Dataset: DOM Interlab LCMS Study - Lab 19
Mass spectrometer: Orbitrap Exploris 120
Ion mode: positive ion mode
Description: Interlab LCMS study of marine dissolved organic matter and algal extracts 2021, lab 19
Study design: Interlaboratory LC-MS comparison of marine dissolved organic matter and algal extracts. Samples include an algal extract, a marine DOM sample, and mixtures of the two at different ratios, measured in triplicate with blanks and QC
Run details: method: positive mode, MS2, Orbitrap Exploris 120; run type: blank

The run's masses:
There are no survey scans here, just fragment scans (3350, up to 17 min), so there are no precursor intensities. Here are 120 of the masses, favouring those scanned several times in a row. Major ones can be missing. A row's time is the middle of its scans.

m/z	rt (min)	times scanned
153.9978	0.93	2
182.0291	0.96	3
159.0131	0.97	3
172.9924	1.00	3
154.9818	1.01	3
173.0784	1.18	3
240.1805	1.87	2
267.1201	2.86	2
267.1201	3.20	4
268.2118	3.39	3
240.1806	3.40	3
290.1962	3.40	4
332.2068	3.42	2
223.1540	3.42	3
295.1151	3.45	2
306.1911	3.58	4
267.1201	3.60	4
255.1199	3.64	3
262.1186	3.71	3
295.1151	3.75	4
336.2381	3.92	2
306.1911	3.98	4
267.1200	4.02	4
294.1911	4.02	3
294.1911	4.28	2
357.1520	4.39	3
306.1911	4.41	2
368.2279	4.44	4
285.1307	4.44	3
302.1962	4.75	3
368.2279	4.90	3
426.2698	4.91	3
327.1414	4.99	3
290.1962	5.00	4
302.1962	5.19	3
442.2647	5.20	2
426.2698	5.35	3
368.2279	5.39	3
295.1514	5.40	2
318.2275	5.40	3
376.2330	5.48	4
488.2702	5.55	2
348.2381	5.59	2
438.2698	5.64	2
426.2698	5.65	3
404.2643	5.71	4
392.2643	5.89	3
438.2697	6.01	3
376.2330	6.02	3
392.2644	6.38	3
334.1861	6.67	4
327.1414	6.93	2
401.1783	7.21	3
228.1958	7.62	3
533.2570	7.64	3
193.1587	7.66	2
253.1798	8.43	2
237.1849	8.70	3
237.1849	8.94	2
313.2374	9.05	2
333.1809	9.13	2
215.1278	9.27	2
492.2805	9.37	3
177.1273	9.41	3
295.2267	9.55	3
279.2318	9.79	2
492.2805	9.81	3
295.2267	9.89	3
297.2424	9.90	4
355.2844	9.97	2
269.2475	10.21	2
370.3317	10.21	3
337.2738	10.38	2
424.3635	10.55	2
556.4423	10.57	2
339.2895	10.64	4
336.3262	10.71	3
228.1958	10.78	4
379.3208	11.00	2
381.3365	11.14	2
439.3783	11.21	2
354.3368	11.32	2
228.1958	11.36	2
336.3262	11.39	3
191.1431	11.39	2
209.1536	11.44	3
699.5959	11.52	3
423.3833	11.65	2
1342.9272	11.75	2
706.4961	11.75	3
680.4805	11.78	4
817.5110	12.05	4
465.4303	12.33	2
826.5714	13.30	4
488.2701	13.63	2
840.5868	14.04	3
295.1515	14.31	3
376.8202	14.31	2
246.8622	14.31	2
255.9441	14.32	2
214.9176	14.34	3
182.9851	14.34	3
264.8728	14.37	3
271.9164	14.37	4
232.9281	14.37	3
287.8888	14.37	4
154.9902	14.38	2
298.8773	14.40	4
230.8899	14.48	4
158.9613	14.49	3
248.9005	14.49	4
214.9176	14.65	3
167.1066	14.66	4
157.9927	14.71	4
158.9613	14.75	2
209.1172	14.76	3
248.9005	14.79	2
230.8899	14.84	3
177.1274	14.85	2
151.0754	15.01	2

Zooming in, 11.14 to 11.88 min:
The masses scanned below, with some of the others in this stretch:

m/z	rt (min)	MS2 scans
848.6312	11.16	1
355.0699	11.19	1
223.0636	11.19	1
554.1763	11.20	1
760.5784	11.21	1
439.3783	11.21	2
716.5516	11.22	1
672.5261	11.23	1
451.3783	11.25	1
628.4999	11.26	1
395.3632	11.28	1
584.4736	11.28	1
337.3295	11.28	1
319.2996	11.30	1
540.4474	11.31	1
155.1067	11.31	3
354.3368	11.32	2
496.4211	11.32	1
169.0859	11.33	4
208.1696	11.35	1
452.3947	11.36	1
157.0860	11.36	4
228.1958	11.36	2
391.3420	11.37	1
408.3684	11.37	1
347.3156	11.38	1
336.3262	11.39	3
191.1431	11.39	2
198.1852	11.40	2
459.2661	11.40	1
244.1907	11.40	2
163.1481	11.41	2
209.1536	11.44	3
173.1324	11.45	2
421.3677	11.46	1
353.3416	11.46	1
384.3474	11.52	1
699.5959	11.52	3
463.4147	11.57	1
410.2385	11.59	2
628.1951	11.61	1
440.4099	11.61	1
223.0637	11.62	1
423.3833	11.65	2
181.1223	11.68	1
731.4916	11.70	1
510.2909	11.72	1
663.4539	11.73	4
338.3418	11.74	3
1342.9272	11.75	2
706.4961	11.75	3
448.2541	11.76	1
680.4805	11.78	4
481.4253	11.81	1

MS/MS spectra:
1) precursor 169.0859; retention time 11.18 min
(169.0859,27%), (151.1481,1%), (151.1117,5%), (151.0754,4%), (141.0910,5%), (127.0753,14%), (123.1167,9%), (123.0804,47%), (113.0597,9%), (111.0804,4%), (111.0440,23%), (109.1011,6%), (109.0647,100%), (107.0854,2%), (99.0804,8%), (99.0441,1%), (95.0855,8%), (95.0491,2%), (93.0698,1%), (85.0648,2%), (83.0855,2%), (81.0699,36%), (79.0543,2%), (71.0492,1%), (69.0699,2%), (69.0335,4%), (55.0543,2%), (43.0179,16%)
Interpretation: The ion is C9H13O3+.

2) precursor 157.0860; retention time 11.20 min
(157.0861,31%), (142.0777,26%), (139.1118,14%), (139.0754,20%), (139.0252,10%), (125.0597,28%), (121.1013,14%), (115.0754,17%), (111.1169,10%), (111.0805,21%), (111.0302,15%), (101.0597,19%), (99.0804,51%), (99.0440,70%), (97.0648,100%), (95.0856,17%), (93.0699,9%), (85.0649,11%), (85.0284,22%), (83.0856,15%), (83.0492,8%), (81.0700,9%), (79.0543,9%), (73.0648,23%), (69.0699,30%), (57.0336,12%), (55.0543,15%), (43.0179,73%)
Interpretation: The ion is C8H13O3+.

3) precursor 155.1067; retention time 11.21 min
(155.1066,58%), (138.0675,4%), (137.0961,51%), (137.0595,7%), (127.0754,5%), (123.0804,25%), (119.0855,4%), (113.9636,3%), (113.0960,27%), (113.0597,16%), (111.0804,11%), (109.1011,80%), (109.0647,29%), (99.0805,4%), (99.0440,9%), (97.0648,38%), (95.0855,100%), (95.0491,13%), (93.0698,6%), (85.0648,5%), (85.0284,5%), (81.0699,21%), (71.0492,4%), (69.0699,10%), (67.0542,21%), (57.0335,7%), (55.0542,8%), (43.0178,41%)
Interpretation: The ion is C9H15O2+.

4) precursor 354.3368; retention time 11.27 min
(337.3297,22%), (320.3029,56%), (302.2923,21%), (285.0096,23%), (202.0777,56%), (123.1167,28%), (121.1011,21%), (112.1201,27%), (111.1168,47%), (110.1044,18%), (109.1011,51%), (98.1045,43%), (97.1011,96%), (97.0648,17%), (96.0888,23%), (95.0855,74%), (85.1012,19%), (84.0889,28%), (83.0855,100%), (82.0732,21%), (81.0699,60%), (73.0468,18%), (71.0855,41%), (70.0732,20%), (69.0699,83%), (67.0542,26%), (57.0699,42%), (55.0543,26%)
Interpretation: Ion formula probably C22H44NO2+.

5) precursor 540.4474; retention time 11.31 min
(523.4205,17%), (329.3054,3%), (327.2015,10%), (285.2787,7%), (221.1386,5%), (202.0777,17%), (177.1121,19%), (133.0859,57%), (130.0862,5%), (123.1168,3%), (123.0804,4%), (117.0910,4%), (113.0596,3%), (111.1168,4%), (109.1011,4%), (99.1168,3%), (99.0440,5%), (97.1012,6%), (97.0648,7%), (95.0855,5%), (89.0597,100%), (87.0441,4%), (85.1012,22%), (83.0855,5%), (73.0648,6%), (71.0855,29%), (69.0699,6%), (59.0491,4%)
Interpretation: Tentatively CCCCCCCCCCCCCCOCCOCCOCCOCCOCCOCCOCCO or a related isomer (C28H58O8, [M+NH4]+). Class: Organooxygen compounds.

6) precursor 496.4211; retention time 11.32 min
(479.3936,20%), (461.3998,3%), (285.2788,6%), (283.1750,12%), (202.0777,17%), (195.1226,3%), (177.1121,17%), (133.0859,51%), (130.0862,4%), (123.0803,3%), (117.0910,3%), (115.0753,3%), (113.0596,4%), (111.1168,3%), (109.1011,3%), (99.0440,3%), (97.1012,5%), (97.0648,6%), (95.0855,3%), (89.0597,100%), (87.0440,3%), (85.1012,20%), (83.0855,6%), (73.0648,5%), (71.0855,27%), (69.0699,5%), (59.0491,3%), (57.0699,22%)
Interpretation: Tentatively 3,6,9,12,15,18-Hexaoxadotriacontan-1-ol, CCCCCCCCCCCCCCOCCOCCOCCOCCOCCOCCO or a related isomer (C26H54O7, [M+NH4]+). Class: Organooxygen compounds.

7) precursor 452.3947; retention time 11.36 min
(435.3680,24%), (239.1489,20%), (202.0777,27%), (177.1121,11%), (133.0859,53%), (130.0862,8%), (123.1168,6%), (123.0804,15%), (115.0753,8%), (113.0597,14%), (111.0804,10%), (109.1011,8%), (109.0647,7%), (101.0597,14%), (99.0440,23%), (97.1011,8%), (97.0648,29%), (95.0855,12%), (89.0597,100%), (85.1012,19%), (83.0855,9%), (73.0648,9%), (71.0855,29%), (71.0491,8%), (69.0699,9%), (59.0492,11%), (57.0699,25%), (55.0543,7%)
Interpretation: C24H54NO6+; most likely C24H50O6 as [M+NH4]+. No structure assigned.
Chance of each structure for C24H50O6 [M+NH4]+: CCCCCCCCCCCCCCOCCOCCOCCOCCOCCO (0.32); not listed (0.68)

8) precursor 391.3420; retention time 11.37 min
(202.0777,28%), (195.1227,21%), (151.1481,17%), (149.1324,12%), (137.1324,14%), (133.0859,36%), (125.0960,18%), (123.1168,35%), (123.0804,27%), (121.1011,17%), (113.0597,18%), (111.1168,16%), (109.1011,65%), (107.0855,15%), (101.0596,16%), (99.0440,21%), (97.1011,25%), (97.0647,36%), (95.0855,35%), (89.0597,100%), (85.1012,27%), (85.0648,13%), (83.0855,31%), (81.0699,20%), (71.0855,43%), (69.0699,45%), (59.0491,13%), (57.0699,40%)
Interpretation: C22H47O5+; most likely C22H46O5 as [M+H]+. No structure assigned.
Chance of each structure for C22H46O5 [M+H]+: 2-[2-[2-(2-tetradecoxyethoxy)ethoxy]ethoxy]ethanol, CCCCCCCCCCCCCCOCCOCCOCCOCCO (0.37); not listed (0.63)

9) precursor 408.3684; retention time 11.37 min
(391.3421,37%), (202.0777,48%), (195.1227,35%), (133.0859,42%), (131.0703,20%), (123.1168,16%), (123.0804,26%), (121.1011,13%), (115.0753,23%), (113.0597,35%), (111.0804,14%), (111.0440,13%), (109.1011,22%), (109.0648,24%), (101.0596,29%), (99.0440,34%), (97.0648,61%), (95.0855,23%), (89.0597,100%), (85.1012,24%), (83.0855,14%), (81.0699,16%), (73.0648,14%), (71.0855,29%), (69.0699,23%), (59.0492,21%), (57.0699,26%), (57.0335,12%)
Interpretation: Elutes with scan 8, and the two masses fit one molecule, C22H46O5, as [M+H]+ there and [M+NH4]+ here. Tentatively 2-[2-[2-(2-tetradecoxyethoxy)ethoxy]ethoxy]ethanol, CCCCCCCCCCCCCCOCCOCCOCCOCCO or a related isomer (C22H46O5, [M+NH4]+).
Chance of each structure for C22H46O5 [M+NH4]+: 2-[2-[2-(2-tetradecoxyethoxy)ethoxy]ethoxy]ethanol, CCCCCCCCCCCCCCOCCOCCOCCOCCO (0.42); not listed (0.58)

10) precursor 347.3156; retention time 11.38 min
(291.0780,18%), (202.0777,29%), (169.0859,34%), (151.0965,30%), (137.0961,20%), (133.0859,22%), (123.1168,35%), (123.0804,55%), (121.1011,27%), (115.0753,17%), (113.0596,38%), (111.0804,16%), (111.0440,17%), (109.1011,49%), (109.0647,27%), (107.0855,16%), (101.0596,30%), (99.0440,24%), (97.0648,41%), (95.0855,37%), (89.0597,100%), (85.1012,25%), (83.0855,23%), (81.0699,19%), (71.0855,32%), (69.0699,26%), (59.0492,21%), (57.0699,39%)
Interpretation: C20H43O4+; most likely C20H42O4 as [M+H]+. No structure assigned. A better scan would help confirm this.

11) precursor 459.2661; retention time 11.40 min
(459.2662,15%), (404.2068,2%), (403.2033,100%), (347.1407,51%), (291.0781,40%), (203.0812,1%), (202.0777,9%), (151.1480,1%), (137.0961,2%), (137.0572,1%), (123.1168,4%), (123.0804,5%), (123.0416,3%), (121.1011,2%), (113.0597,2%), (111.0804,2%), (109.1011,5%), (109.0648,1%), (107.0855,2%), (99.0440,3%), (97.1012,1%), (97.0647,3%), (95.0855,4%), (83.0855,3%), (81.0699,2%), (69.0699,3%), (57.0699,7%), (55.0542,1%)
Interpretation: Ion formula probably C27H40O4P+.

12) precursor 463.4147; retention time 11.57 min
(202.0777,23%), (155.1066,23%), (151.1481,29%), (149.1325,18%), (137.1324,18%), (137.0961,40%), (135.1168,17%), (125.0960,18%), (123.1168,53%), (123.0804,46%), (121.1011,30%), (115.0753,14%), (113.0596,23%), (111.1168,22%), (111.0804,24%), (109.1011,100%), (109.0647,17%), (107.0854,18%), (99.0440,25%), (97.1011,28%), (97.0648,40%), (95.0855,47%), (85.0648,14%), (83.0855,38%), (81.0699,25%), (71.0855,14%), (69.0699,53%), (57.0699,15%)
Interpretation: Ion formula probably C30H55O3+.

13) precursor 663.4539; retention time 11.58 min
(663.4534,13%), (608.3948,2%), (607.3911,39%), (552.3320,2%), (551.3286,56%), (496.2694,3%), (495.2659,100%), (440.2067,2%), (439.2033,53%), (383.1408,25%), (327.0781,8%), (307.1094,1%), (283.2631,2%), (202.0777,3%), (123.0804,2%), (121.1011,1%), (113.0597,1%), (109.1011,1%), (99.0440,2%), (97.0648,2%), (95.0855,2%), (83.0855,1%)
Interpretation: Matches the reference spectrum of Tris(2,4-di-tert-butylphenyl)phosphate. Formula C42H63O4P, ion [M+H]+, structure CC(C)(C)c1ccc(OP(=O)(Oc2ccc(C(C)(C)C)cc2C(C)(C)C)Oc2ccc(C(C)(C)C)cc2C(C)(C)C)c(C(C)(C)C)c1.

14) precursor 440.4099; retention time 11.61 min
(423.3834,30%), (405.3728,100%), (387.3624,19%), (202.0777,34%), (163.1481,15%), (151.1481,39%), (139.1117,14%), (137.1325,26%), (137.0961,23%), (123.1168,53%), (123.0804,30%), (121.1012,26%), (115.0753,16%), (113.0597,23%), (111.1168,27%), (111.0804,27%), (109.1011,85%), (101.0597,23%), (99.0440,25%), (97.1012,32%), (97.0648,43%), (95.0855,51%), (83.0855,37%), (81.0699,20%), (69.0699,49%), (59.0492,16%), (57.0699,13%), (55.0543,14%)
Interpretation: The ion is C27H54NO3+.

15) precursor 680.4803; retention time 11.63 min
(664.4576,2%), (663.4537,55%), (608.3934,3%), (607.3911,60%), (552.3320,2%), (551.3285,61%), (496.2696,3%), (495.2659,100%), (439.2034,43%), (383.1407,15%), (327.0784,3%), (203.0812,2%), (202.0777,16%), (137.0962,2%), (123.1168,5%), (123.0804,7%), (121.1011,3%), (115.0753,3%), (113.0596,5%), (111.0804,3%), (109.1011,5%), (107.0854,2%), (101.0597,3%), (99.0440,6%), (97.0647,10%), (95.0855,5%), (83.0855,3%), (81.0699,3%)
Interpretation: Likely Tris(2,4-di-tert-butylphenyl)phosphate, CC(C)(C)c1ccc(OP(=O)(Oc2ccc(C(C)(C)C)cc2C(C)(C)C)Oc2ccc(C(C)(C)C)cc2C(C)(C)C)c(C(C)(C)C)c1 (C42H63O4P, [M+NH4]+). Class: Organic phosphoric acids and derivatives.
Chance of each structure for C42H63O4P [M+NH4]+: Tris(2,4-di-tert-butylphenyl)phosphate, CC(C)(C)c1ccc(OP(=O)(Oc2ccc(C(C)(C)C)cc2C(C)(C)C)Oc2ccc(C(C)(C)C)cc2C(C)(C)C)c(C(C)(C)C)c1 (0.83); not listed (0.17)

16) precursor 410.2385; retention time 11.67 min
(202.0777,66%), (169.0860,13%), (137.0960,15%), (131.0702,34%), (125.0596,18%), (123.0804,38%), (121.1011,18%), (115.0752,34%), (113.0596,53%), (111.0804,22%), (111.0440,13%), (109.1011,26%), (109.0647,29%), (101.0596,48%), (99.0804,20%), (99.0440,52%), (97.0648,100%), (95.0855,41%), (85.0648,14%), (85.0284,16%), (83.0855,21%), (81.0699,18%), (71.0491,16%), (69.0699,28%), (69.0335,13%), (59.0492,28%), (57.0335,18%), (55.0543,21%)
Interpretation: C18H36NO9+; most likely C18H32O9 as [M+NH4]+. No structure assigned.

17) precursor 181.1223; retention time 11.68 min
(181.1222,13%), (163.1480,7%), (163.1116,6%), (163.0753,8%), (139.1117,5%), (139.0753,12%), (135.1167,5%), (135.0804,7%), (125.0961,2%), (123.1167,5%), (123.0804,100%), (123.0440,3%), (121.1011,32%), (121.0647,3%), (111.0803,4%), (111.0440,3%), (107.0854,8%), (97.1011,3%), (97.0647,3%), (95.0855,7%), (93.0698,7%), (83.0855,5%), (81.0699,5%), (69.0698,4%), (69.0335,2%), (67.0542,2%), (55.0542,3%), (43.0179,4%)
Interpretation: The ion is C11H17O2+.

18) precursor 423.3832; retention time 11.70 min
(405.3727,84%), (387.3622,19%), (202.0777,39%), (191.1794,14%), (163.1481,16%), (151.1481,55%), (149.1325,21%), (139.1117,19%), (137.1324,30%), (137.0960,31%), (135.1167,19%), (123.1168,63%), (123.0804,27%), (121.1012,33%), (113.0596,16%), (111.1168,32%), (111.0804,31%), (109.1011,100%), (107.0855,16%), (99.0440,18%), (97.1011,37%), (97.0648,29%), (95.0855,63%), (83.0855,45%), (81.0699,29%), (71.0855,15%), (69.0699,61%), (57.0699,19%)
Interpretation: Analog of tCFA15 (CC1=C(CCCCCCCCCCCCCCCO)C(C)(C)CCC1=O); mass difference +58.0419, +C3H6O. So [M+H]+ of C27H50O3. Treat the relationship as a lead only.

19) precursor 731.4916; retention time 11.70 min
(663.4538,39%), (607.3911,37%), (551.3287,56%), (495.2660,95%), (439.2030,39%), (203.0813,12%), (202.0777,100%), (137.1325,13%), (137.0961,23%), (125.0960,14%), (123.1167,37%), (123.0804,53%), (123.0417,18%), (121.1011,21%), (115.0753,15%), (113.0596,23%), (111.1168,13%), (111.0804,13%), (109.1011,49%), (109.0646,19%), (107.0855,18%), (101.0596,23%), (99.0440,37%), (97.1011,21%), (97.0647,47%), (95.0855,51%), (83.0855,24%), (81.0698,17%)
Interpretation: By mass alone: 109.1011 C8H13+, 99.0440 C5H7O2+, 97.0647 C6H9O+, 95.0855 C7H11+, 83.0855 C6H11+.

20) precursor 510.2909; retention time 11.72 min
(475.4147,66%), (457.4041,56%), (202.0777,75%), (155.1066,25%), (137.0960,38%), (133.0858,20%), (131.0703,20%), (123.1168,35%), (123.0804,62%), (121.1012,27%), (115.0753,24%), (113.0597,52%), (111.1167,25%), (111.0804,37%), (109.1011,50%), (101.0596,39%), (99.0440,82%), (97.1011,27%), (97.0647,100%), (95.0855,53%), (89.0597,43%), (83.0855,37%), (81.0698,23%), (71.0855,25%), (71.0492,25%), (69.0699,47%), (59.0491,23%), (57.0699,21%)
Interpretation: By mass alone: 113.0597 C6H9O2+, 109.1011 C8H13+, 99.0440 C5H7O2+, 97.0647 C6H9O+, 95.0855 C7H11+.

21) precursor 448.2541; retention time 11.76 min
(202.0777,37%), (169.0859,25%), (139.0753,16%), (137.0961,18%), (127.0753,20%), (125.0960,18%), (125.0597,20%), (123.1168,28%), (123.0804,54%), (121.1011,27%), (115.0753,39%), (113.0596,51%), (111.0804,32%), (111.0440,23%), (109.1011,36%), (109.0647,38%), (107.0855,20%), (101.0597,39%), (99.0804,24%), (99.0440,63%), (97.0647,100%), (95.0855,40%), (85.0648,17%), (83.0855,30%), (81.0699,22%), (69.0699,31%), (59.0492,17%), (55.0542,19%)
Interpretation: Ion formula probably C21H38NO9+. Another ion of the same compound would help confirm this.

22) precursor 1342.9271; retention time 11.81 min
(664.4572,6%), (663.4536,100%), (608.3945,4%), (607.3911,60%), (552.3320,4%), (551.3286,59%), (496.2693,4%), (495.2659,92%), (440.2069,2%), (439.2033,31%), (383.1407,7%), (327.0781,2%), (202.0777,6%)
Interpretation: Elutes with scan 15, and the two masses fit one molecule, C42H63O4P, as [M+NH4]+ there and [2M+NH4]+ here. That would make the ion C84H130NO8P2+.

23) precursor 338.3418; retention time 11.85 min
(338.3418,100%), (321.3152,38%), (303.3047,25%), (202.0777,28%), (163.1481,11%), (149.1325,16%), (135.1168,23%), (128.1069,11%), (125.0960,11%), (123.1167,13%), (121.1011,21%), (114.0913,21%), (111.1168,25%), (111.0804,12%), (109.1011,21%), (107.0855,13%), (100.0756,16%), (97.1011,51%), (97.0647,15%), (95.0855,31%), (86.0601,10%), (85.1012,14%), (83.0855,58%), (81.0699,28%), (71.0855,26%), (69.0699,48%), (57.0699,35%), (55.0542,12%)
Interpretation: C22H44NO+; most likely C22H43NO as [M+H]+. No structure assigned. Class: Fatty Acyls.

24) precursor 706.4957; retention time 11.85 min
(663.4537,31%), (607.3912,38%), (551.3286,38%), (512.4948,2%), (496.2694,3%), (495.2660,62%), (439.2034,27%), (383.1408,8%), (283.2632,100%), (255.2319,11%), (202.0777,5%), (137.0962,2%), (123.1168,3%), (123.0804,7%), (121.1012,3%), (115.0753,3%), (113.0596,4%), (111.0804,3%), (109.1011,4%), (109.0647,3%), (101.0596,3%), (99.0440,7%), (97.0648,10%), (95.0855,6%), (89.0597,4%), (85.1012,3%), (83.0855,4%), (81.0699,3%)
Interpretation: Tentative formulas, best first: C44H69NO4P+, score 0.09. By mass alone: 99.0440 C5H7O2+, 97.0648 C6H9O+, 95.0855 C7H11+.

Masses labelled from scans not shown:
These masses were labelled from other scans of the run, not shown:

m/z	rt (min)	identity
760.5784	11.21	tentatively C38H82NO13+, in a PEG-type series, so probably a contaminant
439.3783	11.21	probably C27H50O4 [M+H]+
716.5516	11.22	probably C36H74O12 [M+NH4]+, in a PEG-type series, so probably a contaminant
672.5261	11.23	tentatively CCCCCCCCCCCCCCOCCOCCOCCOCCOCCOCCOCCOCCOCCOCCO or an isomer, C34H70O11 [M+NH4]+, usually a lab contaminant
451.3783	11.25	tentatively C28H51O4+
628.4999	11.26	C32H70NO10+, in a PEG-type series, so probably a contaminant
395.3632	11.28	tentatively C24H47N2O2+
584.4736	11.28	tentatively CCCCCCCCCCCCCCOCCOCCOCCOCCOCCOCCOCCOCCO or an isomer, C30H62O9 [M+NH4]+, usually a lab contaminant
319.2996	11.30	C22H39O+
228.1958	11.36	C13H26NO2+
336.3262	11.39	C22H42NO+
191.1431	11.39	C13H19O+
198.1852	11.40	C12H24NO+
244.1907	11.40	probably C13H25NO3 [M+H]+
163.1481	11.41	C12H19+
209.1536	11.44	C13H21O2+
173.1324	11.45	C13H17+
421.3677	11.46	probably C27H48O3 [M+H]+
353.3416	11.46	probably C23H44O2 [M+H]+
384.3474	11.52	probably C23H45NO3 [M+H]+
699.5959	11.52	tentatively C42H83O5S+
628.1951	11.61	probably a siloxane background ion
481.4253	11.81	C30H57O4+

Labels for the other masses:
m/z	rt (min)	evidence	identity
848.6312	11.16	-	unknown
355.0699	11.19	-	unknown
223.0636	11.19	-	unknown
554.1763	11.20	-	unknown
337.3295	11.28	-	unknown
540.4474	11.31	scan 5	tentatively CCCCCCCCCCCCCCOCCOCCOCCOCCOCCOCCOCCO or an isomer, C28H58O8 [M+NH4]+, usually a lab contaminant
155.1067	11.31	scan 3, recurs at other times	C9H15O2+ (perhaps background, or a peak's tail)
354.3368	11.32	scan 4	tentatively C22H44NO2+
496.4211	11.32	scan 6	tentatively 3,6,9,12,15,18-Hexaoxadotriacontan-1-ol or an isomer, C26H54O7 [M+NH4]+, usually a lab contaminant
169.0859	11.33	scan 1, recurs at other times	C9H13O3+ (perhaps background, or a peak's tail)
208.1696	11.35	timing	probably [M+H-2H2O]+ of the molecule that gives 244.1907 (C13H25NO3)
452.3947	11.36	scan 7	probably C24H50O6 [M+NH4]+, in a PEG-type series, so probably a contaminant
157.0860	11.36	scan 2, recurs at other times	C8H13O3+ (perhaps background, or a peak's tail)
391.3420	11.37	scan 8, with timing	probably [M+H]+ of the molecule that gives 408.3684 (C22H46O5), usually a lab contaminant
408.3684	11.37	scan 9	tentatively 2-[2-[2-(2-tetradecoxyethoxy)ethoxy]ethoxy]ethanol or an isomer, C22H46O5 [M+NH4]+, usually a lab contaminant
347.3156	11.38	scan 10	probably C20H42O4 [M+H]+
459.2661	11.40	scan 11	tentatively C27H40O4P+
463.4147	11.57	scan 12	tentatively C30H55O3+
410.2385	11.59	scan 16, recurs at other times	probably C18H32O9 [M+NH4]+ (perhaps background, or a peak's tail)
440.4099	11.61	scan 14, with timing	probably [M+NH4]+ of the molecule that gives 423.3833 (C27H50O3)
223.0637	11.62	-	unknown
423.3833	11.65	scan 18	probably C27H50O3 [M+H]+
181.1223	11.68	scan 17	C11H17O2+
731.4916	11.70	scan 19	unknown
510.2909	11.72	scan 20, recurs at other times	unknown (perhaps background, or a peak's tail)
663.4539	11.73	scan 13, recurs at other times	putatively Tris(2,4-di-tert-butylphenyl)phosphate, C42H63O4P [M+H]+, usually a lab contaminant (perhaps background, or a peak's tail)
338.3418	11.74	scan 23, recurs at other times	probably C22H43NO [M+H]+ (perhaps background, or a peak's tail)
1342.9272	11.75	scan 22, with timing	probably [2M+NH4]+ of the molecule that gives 680.4805 (likely Tris(2,4-di-tert-butylphenyl)phosphate), usually a lab contaminant
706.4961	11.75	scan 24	unknown
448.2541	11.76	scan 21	tentatively C21H38NO9+
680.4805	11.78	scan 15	likely Tris(2,4-di-tert-butylphenyl)phosphate, C42H63O4P [M+NH4]+, usually a lab contaminant

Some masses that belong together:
- At 11.37 min, 2 masses probably come from one molecule, tentatively 2-[2-[2-(2-tetradecoxyethoxy)ethoxy]ethoxy]ethanol or an isomer (C22H46O5), usually a lab contaminant: 408.3684 [M+NH4]+ and 391.3420 [M+H]+.
- At 11.40 min, 2 masses probably come from one molecule, C13H25NO3: 244.1907 [M+H]+ and 208.1696 [M+H-2H2O]+.
- At 11.65 min, 2 masses probably come from one molecule, C27H50O3: 423.3833 [M+H]+ and 440.4099 [M+NH4]+.
- At 11.78 min, 2 masses probably come from one molecule, likely Tris(2,4-di-tert-butylphenyl)phosphate (C42H63O4P), usually a lab contaminant: 680.4805 [M+NH4]+ and 1342.9272 [2M+NH4]+.